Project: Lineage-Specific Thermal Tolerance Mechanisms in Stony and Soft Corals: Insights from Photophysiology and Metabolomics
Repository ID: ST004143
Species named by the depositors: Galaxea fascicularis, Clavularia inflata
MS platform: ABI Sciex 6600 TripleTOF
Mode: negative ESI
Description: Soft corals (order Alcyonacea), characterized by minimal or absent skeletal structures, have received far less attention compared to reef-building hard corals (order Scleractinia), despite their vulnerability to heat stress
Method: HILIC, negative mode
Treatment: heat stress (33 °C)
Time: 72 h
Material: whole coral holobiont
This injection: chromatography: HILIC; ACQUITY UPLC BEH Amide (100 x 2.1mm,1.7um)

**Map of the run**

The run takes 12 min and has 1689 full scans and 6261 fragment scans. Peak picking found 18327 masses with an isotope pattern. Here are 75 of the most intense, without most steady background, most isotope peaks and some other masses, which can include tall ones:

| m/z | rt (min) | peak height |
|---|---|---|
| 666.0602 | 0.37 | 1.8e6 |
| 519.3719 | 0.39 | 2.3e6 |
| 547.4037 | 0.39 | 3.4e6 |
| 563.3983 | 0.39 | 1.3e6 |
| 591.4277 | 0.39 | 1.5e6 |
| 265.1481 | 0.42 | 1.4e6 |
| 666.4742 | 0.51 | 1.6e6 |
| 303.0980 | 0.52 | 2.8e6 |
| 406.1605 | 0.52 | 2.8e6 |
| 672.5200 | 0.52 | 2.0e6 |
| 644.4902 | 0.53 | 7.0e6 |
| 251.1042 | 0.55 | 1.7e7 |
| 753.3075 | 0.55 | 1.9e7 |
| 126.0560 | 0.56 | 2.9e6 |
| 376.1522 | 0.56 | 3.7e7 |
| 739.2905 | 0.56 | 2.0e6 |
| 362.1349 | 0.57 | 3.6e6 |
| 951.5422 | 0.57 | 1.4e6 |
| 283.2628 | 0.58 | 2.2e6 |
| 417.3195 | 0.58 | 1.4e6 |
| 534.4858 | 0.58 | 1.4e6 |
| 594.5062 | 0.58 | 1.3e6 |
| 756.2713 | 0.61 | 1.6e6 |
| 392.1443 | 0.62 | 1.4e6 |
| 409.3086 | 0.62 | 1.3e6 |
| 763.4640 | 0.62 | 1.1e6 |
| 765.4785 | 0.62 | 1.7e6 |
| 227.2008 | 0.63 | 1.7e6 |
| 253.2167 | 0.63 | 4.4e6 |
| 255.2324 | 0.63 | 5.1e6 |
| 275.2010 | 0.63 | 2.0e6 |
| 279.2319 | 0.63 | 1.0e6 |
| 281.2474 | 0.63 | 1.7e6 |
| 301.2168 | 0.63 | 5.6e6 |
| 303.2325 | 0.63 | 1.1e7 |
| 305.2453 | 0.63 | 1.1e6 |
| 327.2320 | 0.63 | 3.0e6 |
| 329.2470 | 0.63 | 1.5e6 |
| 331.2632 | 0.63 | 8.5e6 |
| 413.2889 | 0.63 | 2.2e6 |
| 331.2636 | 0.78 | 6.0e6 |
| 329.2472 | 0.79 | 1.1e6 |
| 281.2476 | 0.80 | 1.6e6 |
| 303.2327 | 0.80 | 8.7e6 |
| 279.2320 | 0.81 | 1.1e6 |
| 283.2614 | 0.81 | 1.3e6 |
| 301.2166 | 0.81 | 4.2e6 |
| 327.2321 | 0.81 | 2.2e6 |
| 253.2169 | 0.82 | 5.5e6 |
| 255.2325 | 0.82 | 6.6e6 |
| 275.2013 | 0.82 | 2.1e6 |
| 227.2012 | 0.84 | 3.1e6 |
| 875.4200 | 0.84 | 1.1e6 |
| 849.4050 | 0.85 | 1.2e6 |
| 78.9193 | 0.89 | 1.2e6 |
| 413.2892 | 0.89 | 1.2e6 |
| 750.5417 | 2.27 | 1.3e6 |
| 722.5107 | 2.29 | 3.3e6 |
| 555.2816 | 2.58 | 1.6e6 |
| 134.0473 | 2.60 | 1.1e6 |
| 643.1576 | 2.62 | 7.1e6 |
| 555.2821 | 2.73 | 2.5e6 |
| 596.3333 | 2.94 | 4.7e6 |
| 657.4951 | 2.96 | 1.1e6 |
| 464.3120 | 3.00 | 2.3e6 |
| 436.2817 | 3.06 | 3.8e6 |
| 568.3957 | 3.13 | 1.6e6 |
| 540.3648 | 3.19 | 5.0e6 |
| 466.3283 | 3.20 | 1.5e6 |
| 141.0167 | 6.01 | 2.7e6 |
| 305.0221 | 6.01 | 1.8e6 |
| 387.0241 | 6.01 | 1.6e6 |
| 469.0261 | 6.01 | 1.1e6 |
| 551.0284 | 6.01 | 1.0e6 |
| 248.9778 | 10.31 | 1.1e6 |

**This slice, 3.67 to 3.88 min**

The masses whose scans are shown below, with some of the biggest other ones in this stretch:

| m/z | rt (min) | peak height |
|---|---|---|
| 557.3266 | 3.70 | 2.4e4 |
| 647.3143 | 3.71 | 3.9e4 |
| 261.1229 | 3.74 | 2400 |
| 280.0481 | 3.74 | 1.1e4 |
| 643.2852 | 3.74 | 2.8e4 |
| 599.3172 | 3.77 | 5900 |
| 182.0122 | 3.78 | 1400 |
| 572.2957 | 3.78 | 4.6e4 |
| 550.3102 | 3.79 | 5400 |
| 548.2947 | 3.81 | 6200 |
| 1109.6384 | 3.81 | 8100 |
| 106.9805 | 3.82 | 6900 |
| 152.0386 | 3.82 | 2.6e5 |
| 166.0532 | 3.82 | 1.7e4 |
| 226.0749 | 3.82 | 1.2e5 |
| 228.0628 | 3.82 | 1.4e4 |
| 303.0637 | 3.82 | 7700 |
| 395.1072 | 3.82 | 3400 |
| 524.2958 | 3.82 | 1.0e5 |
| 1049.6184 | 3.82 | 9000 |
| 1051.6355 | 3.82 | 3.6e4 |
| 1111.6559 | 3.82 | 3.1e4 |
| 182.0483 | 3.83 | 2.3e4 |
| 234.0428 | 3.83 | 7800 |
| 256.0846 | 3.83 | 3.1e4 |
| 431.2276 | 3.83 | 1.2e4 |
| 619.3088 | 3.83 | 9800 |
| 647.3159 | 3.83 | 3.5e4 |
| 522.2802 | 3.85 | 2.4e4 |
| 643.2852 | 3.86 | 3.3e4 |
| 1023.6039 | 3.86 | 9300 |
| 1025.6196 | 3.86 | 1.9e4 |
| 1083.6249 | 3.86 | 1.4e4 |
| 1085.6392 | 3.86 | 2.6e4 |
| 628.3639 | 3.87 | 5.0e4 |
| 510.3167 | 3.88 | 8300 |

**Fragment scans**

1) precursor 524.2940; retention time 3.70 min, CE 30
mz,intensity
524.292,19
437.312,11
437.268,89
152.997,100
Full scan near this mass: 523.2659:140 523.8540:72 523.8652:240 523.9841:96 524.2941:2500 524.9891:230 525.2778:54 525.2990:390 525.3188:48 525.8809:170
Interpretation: Tentatively the lipid LPS 18:0 (C24H48NO9P, [M-H]-). This scan alone may not settle the call.
Assigned peaks:
437.268: C21H42O7P- (C3H5NO2 lost)
524.292: C24H47NO9P- precursor

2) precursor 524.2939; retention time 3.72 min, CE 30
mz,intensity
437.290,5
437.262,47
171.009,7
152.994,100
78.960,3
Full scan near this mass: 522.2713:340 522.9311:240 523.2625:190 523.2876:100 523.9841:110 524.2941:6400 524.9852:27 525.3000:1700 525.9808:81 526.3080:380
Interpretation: Likely the lipid LPS 18:0 (C24H48NO9P, [M-H]-).

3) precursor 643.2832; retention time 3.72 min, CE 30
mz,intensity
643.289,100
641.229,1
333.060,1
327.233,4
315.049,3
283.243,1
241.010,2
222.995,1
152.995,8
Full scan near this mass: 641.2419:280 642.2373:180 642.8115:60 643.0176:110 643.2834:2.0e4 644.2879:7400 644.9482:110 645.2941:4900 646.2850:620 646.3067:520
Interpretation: Fragments are those of a lysophosphatidylinositol. Mass fits LPI 22:6, C31H49O12P, as [M-H]-.
Assigned peaks:
152.995: C3H6O5P-
283.243: C21H31-
327.233: C22H31O2-
643.289: C31H48O12P- precursor

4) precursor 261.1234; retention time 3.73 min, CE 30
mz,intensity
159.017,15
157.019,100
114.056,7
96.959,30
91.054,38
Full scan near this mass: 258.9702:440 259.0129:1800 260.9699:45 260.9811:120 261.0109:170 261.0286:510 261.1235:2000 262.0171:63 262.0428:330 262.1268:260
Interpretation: Tentative composition C14H17N2O3-. This scan alone may not settle the call. Much of the strong signal is not assigned to this ion.

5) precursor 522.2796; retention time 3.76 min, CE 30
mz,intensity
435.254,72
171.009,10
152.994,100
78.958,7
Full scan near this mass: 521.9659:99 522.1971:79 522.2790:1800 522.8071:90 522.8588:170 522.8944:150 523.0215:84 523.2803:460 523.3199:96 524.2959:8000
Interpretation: Composition C24H45NO9P-; not identified further. Much of the strong signal is not assigned to this ion.

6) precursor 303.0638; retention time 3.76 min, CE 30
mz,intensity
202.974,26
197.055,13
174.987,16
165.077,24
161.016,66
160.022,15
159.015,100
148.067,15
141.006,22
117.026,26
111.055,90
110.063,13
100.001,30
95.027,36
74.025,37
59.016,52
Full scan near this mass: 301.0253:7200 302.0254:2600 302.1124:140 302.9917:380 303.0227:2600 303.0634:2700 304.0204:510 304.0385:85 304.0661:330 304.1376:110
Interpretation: Small ions: 111.055 C5H7N2O-, 74.025 C2H4NO2-. No confident formula. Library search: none. The spectrum may be mixed.

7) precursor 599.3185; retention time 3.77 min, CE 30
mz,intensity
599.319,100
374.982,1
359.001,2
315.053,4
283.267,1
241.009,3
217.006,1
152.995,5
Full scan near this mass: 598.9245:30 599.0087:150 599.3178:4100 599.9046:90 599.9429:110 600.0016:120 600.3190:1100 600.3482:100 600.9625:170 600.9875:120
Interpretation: Tentative composition C27H52O12P-. This scan alone may not settle the call.

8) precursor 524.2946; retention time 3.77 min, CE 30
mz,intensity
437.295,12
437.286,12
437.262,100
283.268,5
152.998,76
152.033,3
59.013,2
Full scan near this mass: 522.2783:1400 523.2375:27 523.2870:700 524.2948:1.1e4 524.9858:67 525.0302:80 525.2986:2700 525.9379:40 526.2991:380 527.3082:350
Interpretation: Likely the lipid LPS 18:0 (C24H48NO9P, [M-H]-).

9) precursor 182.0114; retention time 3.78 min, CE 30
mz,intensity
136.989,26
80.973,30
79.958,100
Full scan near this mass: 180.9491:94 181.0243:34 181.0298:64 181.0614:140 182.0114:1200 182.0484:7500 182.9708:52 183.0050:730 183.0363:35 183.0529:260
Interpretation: Composition C4H8NO5S-; not identified further. This scan alone may not settle the call. The spectrum may be mixed.

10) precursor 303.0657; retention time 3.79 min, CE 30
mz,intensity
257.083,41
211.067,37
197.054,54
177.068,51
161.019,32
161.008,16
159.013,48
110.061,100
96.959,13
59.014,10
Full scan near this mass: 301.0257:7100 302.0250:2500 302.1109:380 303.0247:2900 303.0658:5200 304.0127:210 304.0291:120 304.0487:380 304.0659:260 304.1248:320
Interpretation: Small ions: 110.061 C6H8NO-, 59.014 C2H3O2-. No confident formula. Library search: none.

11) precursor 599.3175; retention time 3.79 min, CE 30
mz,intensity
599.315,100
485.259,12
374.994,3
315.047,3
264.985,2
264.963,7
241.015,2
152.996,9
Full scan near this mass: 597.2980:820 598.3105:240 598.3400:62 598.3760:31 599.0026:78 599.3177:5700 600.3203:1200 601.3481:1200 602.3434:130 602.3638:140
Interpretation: Tentative composition C27H52O12P-.

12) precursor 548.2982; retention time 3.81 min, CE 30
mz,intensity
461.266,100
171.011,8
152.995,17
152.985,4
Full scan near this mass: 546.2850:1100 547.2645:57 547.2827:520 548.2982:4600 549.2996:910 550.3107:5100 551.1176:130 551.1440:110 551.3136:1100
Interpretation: Likely formula C26H48NO9P ([M-H]-, ion C26H47NO9P-). Class: Glycerophospholipids.
Assigned peaks:
152.995: C3H6O5P-
461.266: C23H42O7P- (C3H5NO2 lost)

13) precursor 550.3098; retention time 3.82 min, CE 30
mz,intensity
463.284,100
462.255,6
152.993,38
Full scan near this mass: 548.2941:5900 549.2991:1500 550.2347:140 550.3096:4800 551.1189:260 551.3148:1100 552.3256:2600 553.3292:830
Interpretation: Composition C26H49NO9P-; not identified further. This scan alone may not settle the call.

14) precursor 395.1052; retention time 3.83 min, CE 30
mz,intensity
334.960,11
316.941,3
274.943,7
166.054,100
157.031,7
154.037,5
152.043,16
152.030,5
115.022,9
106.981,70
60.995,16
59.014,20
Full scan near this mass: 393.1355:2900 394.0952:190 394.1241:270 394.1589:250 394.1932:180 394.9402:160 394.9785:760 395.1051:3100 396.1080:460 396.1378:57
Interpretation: Small ions: 59.014 C2H3O2-. No confident formula. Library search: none.

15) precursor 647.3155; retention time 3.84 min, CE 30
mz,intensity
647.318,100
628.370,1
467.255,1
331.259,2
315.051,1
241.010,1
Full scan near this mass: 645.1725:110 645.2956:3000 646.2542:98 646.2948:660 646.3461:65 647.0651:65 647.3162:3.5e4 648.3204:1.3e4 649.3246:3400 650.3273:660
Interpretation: Composition C31H52O12P-; not identified further. This scan alone may not settle the call.
Assigned peaks:
241.010: C6H10O8P-
315.051: C16H11O7-
467.255: C25H40O6P-
647.318: C31H52O12P- precursor

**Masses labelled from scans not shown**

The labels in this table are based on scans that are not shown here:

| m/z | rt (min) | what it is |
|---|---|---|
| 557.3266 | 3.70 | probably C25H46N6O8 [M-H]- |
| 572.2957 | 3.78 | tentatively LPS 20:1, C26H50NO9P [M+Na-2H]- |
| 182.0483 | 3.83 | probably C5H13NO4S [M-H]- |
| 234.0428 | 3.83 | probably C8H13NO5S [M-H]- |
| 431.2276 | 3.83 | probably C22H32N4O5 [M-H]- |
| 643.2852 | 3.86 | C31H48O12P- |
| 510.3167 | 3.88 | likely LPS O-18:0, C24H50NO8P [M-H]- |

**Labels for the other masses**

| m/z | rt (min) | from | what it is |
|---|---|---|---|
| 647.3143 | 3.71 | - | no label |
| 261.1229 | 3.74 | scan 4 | tentatively C14H17N2O3- (the spectrum may be mixed) |
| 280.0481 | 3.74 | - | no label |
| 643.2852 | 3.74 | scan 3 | LPI 22:6, C31H49O12P [M-H]- |
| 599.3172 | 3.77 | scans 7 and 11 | tentatively C27H52O12P- |
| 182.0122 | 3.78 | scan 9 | probably C4H8NO5S- (the spectrum may be mixed) |
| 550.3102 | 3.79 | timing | probably [M-H]- of the molecule that gives 572.2957 (tentatively LPS 20:1) |
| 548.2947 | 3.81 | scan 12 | probably C26H48NO9P [M-H]- |
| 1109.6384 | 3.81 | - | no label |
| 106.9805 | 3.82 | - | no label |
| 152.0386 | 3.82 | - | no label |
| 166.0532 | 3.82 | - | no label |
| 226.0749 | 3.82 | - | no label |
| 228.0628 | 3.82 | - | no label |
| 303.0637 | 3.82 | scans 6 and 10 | no label |
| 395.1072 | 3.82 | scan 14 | no label |
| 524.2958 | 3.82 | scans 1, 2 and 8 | likely LPS 18:0, C24H48NO9P [M-H]- |
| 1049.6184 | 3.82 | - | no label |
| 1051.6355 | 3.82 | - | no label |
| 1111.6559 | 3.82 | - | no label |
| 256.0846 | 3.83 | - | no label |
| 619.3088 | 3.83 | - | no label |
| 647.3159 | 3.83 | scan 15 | probably C31H52O12P- |
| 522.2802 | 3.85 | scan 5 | probably C24H45NO9P- (the spectrum may be mixed) |
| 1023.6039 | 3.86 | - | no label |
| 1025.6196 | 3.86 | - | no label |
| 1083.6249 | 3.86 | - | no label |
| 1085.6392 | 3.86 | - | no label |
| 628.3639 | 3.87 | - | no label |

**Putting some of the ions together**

- At 3.78 min, 2 masses probably come from one molecule, tentatively LPS 20:1 (C26H50NO9P): 572.2957 [M+Na-2H]- and 550.3102 [M-H]-.